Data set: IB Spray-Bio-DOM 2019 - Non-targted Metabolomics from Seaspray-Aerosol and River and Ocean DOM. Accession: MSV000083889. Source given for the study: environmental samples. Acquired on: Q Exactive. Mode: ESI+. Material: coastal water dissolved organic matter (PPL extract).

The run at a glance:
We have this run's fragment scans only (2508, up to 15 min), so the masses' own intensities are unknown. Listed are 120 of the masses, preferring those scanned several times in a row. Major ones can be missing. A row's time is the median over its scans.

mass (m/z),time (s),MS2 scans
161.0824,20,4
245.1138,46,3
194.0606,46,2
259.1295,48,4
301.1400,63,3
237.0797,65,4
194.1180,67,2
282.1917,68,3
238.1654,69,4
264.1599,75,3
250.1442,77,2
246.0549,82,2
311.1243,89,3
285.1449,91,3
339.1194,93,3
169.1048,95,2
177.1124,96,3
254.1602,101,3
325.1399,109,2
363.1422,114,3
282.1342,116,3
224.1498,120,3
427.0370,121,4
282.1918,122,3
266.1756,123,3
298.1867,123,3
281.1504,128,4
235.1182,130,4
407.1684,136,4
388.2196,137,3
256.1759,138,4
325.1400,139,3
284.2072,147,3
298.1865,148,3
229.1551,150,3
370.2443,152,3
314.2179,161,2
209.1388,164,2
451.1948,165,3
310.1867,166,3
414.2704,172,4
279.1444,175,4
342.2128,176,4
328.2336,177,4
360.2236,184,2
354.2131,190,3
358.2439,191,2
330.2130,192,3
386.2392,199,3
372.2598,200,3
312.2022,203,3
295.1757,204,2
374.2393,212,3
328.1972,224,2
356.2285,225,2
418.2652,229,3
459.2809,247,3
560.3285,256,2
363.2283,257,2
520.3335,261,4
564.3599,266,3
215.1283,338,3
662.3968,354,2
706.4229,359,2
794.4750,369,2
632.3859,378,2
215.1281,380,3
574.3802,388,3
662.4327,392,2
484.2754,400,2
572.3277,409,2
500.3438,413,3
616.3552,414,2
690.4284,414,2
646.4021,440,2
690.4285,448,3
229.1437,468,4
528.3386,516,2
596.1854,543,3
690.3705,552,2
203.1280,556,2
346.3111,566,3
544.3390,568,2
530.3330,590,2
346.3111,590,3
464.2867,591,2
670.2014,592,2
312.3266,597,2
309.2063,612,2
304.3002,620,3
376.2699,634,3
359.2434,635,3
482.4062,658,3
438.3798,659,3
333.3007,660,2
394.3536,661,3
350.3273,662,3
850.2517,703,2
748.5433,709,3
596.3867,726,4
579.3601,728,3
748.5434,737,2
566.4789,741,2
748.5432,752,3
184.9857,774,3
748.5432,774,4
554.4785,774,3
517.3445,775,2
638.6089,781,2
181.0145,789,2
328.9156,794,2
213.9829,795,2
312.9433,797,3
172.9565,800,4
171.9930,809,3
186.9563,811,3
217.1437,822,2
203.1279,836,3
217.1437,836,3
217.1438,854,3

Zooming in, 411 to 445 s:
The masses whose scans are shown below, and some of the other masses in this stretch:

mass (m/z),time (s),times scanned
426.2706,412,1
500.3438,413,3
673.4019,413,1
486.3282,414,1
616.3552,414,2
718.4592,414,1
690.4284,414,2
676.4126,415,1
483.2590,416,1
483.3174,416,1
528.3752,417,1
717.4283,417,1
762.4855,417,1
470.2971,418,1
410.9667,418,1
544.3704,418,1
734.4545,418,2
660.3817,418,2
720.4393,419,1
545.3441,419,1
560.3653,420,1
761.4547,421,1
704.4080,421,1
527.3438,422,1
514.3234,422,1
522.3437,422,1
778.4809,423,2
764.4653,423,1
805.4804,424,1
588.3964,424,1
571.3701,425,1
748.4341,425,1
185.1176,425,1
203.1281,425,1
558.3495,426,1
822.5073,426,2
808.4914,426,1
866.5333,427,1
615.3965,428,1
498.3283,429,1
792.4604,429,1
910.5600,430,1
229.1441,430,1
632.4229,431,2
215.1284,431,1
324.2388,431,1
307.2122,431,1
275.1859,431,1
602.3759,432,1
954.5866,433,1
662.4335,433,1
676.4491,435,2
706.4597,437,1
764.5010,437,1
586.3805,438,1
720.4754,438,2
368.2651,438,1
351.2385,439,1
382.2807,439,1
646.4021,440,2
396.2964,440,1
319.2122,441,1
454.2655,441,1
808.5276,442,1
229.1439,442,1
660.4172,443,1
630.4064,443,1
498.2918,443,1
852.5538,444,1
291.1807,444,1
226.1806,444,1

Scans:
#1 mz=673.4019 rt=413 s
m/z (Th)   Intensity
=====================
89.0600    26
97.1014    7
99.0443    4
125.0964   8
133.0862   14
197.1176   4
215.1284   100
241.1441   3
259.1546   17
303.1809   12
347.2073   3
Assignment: Fragment formulas: 303.1809 C15H27O6+, 259.1546 C13H23O5+, 215.1284 C11H19O4+, 125.0964 C8H13O+, 97.1014 C7H13+, 89.0600 C4H9O2+. Ion formula C31H61O15+; adduct and structure open. Confidence 0.97.

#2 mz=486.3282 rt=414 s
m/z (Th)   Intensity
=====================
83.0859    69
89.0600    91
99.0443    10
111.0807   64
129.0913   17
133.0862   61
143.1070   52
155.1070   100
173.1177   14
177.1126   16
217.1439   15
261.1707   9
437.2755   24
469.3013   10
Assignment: Fragment formulas: 155.1070 C9H15O2+, 89.0600 C4H9O2+. C22H48NO10+; most likely C22H44O10 as [M+NH4]+. No structure assigned. Confidence 0.98.

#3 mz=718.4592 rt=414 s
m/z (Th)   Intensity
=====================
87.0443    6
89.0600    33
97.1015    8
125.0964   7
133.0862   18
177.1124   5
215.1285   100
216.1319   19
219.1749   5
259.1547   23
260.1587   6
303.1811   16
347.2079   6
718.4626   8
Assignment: Assigned ions: 259.1547 C13H23O5+, 215.1285 C11H19O4+, 89.0600 C4H9O2+. C33H68NO15+; most likely C33H64O15 as [M+NH4]+. No structure assigned. Confidence 0.90.

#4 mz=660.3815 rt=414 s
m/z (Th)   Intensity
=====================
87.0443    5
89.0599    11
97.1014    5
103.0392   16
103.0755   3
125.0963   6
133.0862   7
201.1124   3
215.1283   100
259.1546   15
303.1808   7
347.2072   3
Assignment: C29H58NO15+; most likely C29H54O15 as [M+NH4]+. No structure assigned. Confidence 0.99.
Chance of each structure for C29H54O15 [M+NH4]+:
- O=C(O)CCCCCCCC(=O)OCCOCCOCCOCCOCCOCCOCCOCCOCCOCC(=O)O (in silico), p=22%
- other, p=78%

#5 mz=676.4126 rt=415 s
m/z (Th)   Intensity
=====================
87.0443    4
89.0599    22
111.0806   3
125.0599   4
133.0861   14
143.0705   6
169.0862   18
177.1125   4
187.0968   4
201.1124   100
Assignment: C30H62NO15+; most likely C30H58O15 as [M+NH4]+. No structure assigned. Confidence 0.98.
Chance of each structure for C30H58O15 [M+NH4]+:
- COC(=O)CCCCCC(=O)OCCOCCOCCOCCOCCOCCOCCOCCOCCOCCOCCO (in silico), p=13%
- O=C(O)CCCCCCC(=O)OCCOCCOCCOCCOCCOCCOCCOCCOCCOCCOCCO (in silico), p=4%
- other, p=83%

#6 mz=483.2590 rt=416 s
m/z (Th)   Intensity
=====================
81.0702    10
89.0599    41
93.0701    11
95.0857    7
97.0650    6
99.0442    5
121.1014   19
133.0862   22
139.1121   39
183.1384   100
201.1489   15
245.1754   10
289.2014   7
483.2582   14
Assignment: Tentative formulas, best first: C25H39O9+, score 0.85. Assuming C25H39O9+: assigned product ions: 183.1384 C11H19O2+, 139.1121 C9H15O+, 121.1014 C9H13+, 89.0599 C4H9O2+.

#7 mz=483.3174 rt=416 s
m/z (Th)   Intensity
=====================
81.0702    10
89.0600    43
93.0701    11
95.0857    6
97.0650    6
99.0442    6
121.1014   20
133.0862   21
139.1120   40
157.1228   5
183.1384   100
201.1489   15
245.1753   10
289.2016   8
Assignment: Fragment formulas: 183.1384 C11H19O2+, 139.1120 C9H15O+, 121.1014 C9H13+, 89.0600 C4H9O2+. C23H47O10+; most likely C23H46O10 as [M+H]+. No structure assigned. Confidence 0.99.

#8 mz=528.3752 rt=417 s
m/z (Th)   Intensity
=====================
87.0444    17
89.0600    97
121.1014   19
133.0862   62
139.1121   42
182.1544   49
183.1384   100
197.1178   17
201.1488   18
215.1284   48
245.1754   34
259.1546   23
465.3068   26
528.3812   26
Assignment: Fragment formulas: 215.1284 C11H19O4+, 183.1384 C11H19O2+, 182.1544 C11H20NO+, 89.0600 C4H9O2+. Ion formula C25H54NO10+; adduct and structure open. Confidence 0.91.

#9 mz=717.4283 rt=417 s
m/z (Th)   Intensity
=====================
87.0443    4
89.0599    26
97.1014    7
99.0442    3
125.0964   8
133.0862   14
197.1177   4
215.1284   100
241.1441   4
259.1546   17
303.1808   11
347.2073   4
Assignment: Assigned product ions: 303.1808 C15H27O6+, 259.1546 C13H23O5+, 215.1284 C11H19O4+, 89.0599 C4H9O2+. Ion formula C33H65O16+; adduct and structure open. Confidence 0.96.

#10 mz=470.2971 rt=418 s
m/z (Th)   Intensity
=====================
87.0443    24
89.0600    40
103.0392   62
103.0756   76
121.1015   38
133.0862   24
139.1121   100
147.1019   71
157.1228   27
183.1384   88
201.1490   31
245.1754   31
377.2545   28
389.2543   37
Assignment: Peaks explained: 183.1384 C11H19O2+, 147.1019 C7H15O3+, 139.1121 C9H15O+, 103.0756 C5H11O2+, 103.0392 C4H7O3+, 89.0600 C4H9O2+. C21H44NO10+; most likely C21H40O10 as [M+NH4]+. No structure assigned. Confidence 0.97.

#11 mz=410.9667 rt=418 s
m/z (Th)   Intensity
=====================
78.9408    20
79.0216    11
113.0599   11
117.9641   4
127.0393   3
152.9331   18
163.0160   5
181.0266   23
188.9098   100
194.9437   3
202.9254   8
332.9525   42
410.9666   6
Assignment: Reads as inorganic or metal-containing ion. Confidence 0.80.

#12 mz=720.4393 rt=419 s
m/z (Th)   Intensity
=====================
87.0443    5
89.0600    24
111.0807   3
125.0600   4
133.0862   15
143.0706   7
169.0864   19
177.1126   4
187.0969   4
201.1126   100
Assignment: Assigned ions: 201.1126 C10H17O4+, 169.0864 C9H13O3+, 143.0706 C7H11O3+, 125.0600 C7H9O2+, 89.0600 C4H9O2+, 87.0443 C4H7O2+. C32H66NO16+; most likely C32H62O16 as [M+NH4]+. No structure assigned. Confidence 0.96.
Chance of each structure for C32H62O16 [M+NH4]+:
- COC(=O)CCCCCC(=O)OCCOCCOCCOCCOCCOCCOCCOCCOCCOCCOCCOCCO (in silico), p=14%
- O=C(O)CCCCCCC(=O)OCCOCCOCCOCCOCCOCCOCCOCCOCCOCCOCCOCCO (in silico), p=4%
- other, p=82%

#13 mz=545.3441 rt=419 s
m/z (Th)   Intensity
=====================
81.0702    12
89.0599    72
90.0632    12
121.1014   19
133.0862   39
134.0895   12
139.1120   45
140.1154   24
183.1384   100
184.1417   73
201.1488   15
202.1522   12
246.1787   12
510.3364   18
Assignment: Low-mass fragments fit 139.1120 C9H15O+, 121.1014 C9H13+, 89.0599 C4H9O2+, 81.0702 C6H9+.

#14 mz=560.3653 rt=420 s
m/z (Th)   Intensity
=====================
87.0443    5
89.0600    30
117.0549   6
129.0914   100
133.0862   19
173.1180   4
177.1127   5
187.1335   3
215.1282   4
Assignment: Assigned ions: 129.0914 C7H13O2+, 89.0600 C4H9O2+. C25H54NO12+; most likely C25H50O12 as [M+NH4]+. No structure assigned. Confidence 0.97.
Chance of each structure for C25H50O12 [M+NH4]+:
- CCC(C)C(=O)OCCOCCOCCOCCOCCOCCOCCOCCOCCOCCO, p=19%
- CCCCC(=O)OCCOCCOCCOCCOCCOCCOCCOCCOCCOCCO (in silico), p=7%
- CC(C)CC(=O)OCCOCCOCCOCCOCCOCCOCCOCCOCCOCCO (in silico), p=5%
- other, p=69%

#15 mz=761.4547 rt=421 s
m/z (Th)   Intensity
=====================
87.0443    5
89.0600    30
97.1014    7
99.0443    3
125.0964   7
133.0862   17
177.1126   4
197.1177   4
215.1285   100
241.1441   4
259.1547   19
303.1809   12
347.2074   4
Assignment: Peaks explained: 215.1285 C11H19O4+, 89.0600 C4H9O2+. Ion formula C35H69O17+; adduct and structure open. Confidence 0.94.

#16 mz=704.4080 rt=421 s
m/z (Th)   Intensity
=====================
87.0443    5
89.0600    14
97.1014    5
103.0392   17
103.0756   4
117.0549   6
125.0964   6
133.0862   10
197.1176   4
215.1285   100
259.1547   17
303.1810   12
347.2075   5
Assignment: Fragment formulas: 259.1547 C13H23O5+, 215.1285 C11H19O4+, 103.0392 C4H7O3+. C31H62NO16+; most likely C31H58O16 as [M+NH4]+. No structure assigned. Confidence 0.95. Class: Carboxylic acids and derivatives.
Chance of each structure for C31H58O16 [M+NH4]+:
- O=C(O)CCCCCCCC(=O)OCCOCCOCCOCCOCCOCCOCCOCCOCCOCCOCC(=O)O (in silico), p=22%
- other, p=78%

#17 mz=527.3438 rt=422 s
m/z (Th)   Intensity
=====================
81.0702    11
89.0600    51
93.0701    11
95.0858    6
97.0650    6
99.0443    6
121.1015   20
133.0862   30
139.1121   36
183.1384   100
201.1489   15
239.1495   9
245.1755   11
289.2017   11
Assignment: Fragment formulas: 201.1489 C11H21O3+, 183.1384 C11H19O2+, 139.1121 C9H15O+, 121.1015 C9H13+, 93.0701 C7H9+, 89.0600 C4H9O2+. C25H51O11+; most likely C25H50O11 as [M+H]+. No structure assigned. Confidence 0.99.

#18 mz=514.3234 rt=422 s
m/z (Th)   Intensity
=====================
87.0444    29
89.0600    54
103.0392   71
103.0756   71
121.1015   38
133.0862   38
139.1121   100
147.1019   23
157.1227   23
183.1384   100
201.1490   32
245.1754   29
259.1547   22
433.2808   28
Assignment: Assigned ions: 183.1384 C11H19O2+, 139.1121 C9H15O+, 121.1015 C9H13+, 103.0756 C5H11O2+, 103.0392 C4H7O3+, 89.0600 C4H9O2+. C23H48NO11+; most likely C23H44O11 as [M+NH4]+. No structure assigned. Confidence 0.99.

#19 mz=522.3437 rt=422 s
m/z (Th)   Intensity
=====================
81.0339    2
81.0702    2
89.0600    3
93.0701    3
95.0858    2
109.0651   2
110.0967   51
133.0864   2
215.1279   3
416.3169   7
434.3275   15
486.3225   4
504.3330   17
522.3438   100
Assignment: Fragments: 504.3330 C29H46NO6+, 434.3275 C26H44NO4+, 416.3169 C26H42NO3+, 110.0967 C7H12N+. Ion formula C29H48NO7+; adduct and structure open. Confidence 0.99.

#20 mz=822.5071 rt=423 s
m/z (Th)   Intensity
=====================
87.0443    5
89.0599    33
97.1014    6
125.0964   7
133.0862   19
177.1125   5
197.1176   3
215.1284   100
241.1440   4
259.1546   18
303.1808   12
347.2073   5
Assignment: Fragment formulas: 303.1808 C15H27O6+, 259.1546 C13H23O5+, 215.1284 C11H19O4+, 89.0599 C4H9O2+. C37H76NO18+; most likely C37H72O18 as [M+NH4]+. No structure assigned. Confidence 0.95.
Chance of each structure for C37H72O18 [M+NH4]+:
- O=C(O)CCCCCCCC(=O)OCCOCCOCCOCCOCCOCCOCCOCCOCCOCCOCCOCCOCCOCCO (in silico), p=17%
- other, p=83%

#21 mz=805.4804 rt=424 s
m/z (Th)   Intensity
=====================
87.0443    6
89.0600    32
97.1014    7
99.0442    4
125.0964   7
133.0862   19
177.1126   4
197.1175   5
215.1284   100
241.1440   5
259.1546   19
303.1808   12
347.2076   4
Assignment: Elutes with scan 20, and together they fit one molecule, C37H72O18, as [M+NH4]+ there and [M+H]+ here. So this ion is probably C37H73O18+.

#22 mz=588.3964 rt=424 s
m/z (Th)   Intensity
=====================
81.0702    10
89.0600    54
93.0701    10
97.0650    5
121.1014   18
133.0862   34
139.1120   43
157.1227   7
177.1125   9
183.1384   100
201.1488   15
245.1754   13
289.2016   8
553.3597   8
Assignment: Assigned product ions: 183.1384 C11H19O2+, 139.1120 C9H15O+, 121.1014 C9H13+, 89.0600 C4H9O2+. C27H58NO12+; most likely C27H54O12 as [M+NH4]+. No structure assigned. Confidence 0.99.

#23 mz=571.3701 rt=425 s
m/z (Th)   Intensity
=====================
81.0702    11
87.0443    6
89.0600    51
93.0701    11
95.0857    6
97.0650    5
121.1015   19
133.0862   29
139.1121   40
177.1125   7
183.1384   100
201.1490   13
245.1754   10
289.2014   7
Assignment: Appears at about the same time as scan 22, and the two masses fit one molecule, C27H54O12, as [M+NH4]+ there and [M+H]+ here. So this ion is probably C27H55O12+.

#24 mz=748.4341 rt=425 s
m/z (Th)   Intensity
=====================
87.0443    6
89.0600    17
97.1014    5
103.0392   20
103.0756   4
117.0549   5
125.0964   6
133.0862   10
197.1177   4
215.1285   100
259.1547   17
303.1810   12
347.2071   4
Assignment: Fragment formulas: 215.1285 C11H19O4+, 103.0392 C4H7O3+. C33H66NO17+; most likely C33H62O17 as [M+NH4]+. No structure assigned. Confidence 0.93. Class: Carboxylic acids and derivatives.
Chance of each structure for C33H62O17 [M+NH4]+:
- O=C(O)CCCCCCCC(=O)OCCOCCOCCOCCOCCOCCOCCOCCOCCOCCOCCOCC(=O)O (in silico), p=21%
- other, p=79%

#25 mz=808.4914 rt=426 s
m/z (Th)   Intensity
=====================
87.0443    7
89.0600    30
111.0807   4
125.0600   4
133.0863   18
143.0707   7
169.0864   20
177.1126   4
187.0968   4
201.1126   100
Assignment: Peaks explained: 201.1126 C10H17O4+, 169.0864 C9H13O3+, 143.0707 C7H11O3+, 125.0600 C7H9O2+, 89.0600 C4H9O2+, 87.0443 C4H7O2+. C36H74NO18+; most likely C36H70O18 as [M+NH4]+. No structure assigned. Confidence 0.84.
Chance of each structure for C36H70O18 [M+NH4]+:
- O=C(O)CCCCCCC(=O)OCCOCCOCCOCCOCCOCCOCCOCCOCCOCCOCCOCCOCCOCCO (in silico), p=15%
- O=C(CCCCCCC(=O)OCCOCCOCCOCCOCCOCCOCCO)OCCOCCOCCOCCOCCOCCOCCO (in silico), p=5%
- other, p=80%

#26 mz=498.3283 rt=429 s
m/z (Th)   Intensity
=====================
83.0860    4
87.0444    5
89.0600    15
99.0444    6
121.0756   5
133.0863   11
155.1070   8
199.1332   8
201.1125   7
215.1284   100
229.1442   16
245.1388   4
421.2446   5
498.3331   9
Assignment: Ion formula probably C23H48NO10+. Another ion of the same compound would help confirm this. Confidence 0.67.

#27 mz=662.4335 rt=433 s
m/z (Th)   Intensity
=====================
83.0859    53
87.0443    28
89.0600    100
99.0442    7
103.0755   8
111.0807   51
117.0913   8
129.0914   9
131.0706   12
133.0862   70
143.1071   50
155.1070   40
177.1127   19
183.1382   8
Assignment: Ion formula probably C30H64NO14+. The call may need more than this one scan. Confidence 0.57.
Chance of each structure for C30H60O14 [M+NH4]+:
- C=CCOCCOCCOCCOCCOCCOCCOCCOCCOCCOCCOCCOCCOCCOC, p=10%
- other, p=90%

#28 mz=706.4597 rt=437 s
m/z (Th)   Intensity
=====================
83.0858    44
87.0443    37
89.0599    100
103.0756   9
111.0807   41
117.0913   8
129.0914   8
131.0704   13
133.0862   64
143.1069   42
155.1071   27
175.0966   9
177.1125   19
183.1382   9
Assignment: Tentative formulas, best first: C32H68NO15+, score 0.43. Low-mass fragments fit 143.1069 C8H15O2+, 111.0807 C7H11O+, 89.0599 C4H9O2+, 87.0443 C4H7O2+, 83.0858 C6H11+.

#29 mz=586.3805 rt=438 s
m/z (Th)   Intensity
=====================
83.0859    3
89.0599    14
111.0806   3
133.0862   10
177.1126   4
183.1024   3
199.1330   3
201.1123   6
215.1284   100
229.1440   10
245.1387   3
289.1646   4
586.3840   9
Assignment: Fragment formulas: 229.1440 C12H21O4+, 215.1284 C11H19O4+, 201.1123 C10H17O4+, 89.0599 C4H9O2+. C27H56NO12+; most likely C27H52O12 as [M+NH4]+. No structure assigned. Confidence 0.86.

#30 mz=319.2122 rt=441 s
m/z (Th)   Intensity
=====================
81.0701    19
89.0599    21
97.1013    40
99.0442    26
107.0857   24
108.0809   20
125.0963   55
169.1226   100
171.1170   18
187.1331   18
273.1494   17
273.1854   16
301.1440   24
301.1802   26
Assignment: C16H31O6+; most likely C16H30O6 as [M+H]+. No structure assigned. Confidence 0.89. Class: Fatty Acyls. This scan alone may not settle the call.
Chance of each structure for C16H30O6 [M+H]+:
- bis(3-hydroxy-2,2-dimethylpropyl) hexanedioate, CC(C)(CO)COC(=O)CCCCC(=O)OCC(C)(C)CO, p=17%
- bis(5-hydroxypentyl) hexanedioate, O=C(CCCCC(=O)OCCCCCO)OCCCCCO, p=4%
- other, p=79%

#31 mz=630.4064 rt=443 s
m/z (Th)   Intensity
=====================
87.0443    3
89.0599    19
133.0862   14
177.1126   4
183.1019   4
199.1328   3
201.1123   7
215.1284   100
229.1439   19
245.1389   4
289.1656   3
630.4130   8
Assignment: Ion formula probably C29H60NO13+. The call may need more than this one scan. Confidence 0.73.

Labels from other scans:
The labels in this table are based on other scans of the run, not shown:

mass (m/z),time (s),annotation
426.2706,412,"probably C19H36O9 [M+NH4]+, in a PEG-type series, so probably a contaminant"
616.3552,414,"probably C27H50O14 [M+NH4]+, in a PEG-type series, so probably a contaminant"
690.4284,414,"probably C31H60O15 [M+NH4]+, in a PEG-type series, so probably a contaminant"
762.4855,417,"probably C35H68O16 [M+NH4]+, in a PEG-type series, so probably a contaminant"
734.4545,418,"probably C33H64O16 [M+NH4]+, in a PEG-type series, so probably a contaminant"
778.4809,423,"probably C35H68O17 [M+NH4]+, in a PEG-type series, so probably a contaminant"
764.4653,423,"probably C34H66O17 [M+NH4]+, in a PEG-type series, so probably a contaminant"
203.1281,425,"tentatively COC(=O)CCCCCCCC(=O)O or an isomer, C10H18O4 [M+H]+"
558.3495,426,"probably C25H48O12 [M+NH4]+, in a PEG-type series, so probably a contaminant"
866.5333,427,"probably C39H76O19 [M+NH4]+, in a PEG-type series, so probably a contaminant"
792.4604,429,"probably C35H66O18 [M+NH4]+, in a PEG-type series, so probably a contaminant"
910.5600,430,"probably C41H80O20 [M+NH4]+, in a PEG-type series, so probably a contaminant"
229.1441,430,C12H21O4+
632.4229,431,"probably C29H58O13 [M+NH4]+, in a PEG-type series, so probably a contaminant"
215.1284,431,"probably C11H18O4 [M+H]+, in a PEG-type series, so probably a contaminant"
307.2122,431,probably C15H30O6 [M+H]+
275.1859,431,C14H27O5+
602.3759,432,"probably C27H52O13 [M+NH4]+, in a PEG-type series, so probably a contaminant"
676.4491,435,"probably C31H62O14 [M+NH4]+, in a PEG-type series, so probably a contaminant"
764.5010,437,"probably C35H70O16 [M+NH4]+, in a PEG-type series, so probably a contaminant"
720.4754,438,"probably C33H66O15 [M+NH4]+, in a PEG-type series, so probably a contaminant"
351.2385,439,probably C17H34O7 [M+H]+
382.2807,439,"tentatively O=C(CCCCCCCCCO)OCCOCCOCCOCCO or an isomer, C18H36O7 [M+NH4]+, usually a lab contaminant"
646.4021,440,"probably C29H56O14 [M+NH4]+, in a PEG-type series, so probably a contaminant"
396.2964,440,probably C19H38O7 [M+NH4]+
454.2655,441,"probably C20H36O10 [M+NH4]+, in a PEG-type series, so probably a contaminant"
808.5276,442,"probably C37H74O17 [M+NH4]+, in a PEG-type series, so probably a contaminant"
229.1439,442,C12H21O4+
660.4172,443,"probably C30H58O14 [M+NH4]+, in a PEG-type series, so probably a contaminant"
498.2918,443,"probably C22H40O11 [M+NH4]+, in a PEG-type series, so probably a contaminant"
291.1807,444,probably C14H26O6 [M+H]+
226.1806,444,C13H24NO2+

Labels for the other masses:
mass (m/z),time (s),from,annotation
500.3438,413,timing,"probably [M+NH4]+ of the molecule that gives 483.3174 (C23H46O10), in a PEG-type series, so probably a contaminant"
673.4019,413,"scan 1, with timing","probably [M+H]+ of the molecule that gives 690.4284 (C31H60O15), in a PEG-type series, so probably a contaminant"
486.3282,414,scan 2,"probably C22H44O10 [M+NH4]+, in a PEG-type series, so probably a contaminant"
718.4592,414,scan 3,"probably C33H64O15 [M+NH4]+, in a PEG-type series, so probably a contaminant"
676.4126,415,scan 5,"probably C30H58O15 [M+NH4]+, in a PEG-type series, so probably a contaminant"
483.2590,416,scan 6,unknown
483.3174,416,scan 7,"probably C23H46O10 [M+H]+, in a PEG-type series, so probably a contaminant"
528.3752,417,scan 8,C25H54NO10+
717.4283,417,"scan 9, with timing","probably [M+H]+ of the molecule that gives 734.4545 (C33H64O16), in a PEG-type series, so probably a contaminant"
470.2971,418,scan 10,"probably C21H40O10 [M+NH4]+, in a PEG-type series, so probably a contaminant"
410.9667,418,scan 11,probably an inorganic or metal-containing ion
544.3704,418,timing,"probably [M+NH4]+ of the molecule that gives 527.3438 (C25H50O11), in a PEG-type series, so probably a contaminant"
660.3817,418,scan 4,"probably C29H54O15 [M+NH4]+, in a PEG-type series, so probably a contaminant"
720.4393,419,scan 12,"probably C32H62O16 [M+NH4]+, in a PEG-type series, so probably a contaminant"
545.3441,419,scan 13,unknown
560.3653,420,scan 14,probably C25H50O12 [M+NH4]+
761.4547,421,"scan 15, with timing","probably [M+H]+ of the molecule that gives 778.4809 (C35H68O17), in a PEG-type series, so probably a contaminant"
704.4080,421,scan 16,"probably C31H58O16 [M+NH4]+, in a PEG-type series, so probably a contaminant"
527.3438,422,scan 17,"probably C25H50O11 [M+H]+, in a PEG-type series, so probably a contaminant"
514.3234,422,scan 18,"probably C23H44O11 [M+NH4]+, in a PEG-type series, so probably a contaminant"
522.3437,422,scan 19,C29H48NO7+
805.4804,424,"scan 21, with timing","probably [M+H]+ of the molecule that gives 822.5073 (C37H72O18), in a PEG-type series, so probably a contaminant"
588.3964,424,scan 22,"probably C27H54O12 [M+NH4]+, in a PEG-type series, so probably a contaminant"
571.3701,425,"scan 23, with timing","probably [M+H]+ of the molecule that gives 588.3964 (C27H54O12), in a PEG-type series, so probably a contaminant"
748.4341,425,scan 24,"probably C33H62O17 [M+NH4]+, in a PEG-type series, so probably a contaminant"
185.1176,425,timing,probably [M+H-H2O]+ of the molecule that gives 203.1281 (tentatively COC(=O)CCCCCCCC(=O)O or an isomer)
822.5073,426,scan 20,"probably C37H72O18 [M+NH4]+, in a PEG-type series, so probably a contaminant"
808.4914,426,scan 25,"probably C36H70O18 [M+NH4]+, in a PEG-type series, so probably a contaminant"
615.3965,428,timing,"probably [M+H]+ of the molecule that gives 632.4229 (C29H58O13), in a PEG-type series, so probably a contaminant"
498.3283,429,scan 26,"tentatively C23H48NO10+, in a PEG-type series, so probably a contaminant"
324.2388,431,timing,probably [M+NH4]+ of the molecule that gives 307.2122 (C15H30O6)
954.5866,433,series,"probably an ethoxylated polymer, in a series with steps of C2H4O"
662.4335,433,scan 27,"tentatively C30H64NO14+, in a PEG-type series, so probably a contaminant"
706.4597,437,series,"probably an ethoxylated polymer, in a series with steps of C2H4O"
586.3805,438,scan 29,"probably C27H52O12 [M+NH4]+, in a PEG-type series, so probably a contaminant"
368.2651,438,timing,probably [M+NH4]+ of the molecule that gives 351.2385 (C17H34O7)
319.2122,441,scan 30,probably C16H30O6 [M+H]+
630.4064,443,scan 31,"tentatively C29H60NO13+, in a PEG-type series, so probably a contaminant"
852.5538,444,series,"probably an ethoxylated polymer, in a series with steps of C2H4O"

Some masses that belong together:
- At 414 s, 2 masses probably come from one molecule, C31H60O15, in a PEG-type series, so probably a contaminant: 690.4284 [M+NH4]+ and 673.4019 [M+H]+.
- At 416 s, 2 masses probably come from one molecule, C23H46O10, in a PEG-type series, so probably a contaminant: 483.3174 [M+H]+ and 500.3438 [M+NH4]+.
- At 418 s, 2 masses probably come from one molecule, C33H64O16, in a PEG-type series, so probably a contaminant: 734.4545 [M+NH4]+ and 717.4283 [M+H]+.
- At 422 s, 2 masses probably come from one molecule, C25H50O11, in a PEG-type series, so probably a contaminant: 527.3438 [M+H]+ and 544.3704 [M+NH4]+.
- At 423 s, 2 masses probably come from one molecule, C35H68O17, in a PEG-type series, so probably a contaminant: 778.4809 [M+NH4]+ and 761.4547 [M+H]+.
- At 424 s, 2 masses probably come from one molecule, C27H54O12, in a PEG-type series, so probably a contaminant: 588.3964 [M+NH4]+ and 571.3701 [M+H]+.
- At 425 s, 2 masses probably come from one molecule, tentatively COC(=O)CCCCCCCC(=O)O or an isomer (C10H18O4): 203.1281 [M+H]+ and 185.1176 [M+H-H2O]+.
- At 426 s, 2 masses probably come from one molecule, C37H72O18, in a PEG-type series, so probably a contaminant: 822.5073 [M+NH4]+ and 805.4804 [M+H]+.
- At 431 s, 2 masses probably come from one molecule, C29H58O13, in a PEG-type series, so probably a contaminant: 632.4229 [M+NH4]+ and 615.3965 [M+H]+.
- At 431 s, 2 masses probably come from one molecule, C15H30O6: 307.2122 [M+H]+ and 324.2388 [M+NH4]+.
- At 439 s, 2 masses probably come from one molecule, C17H34O7: 351.2385 [M+H]+ and 368.2651 [M+NH4]+.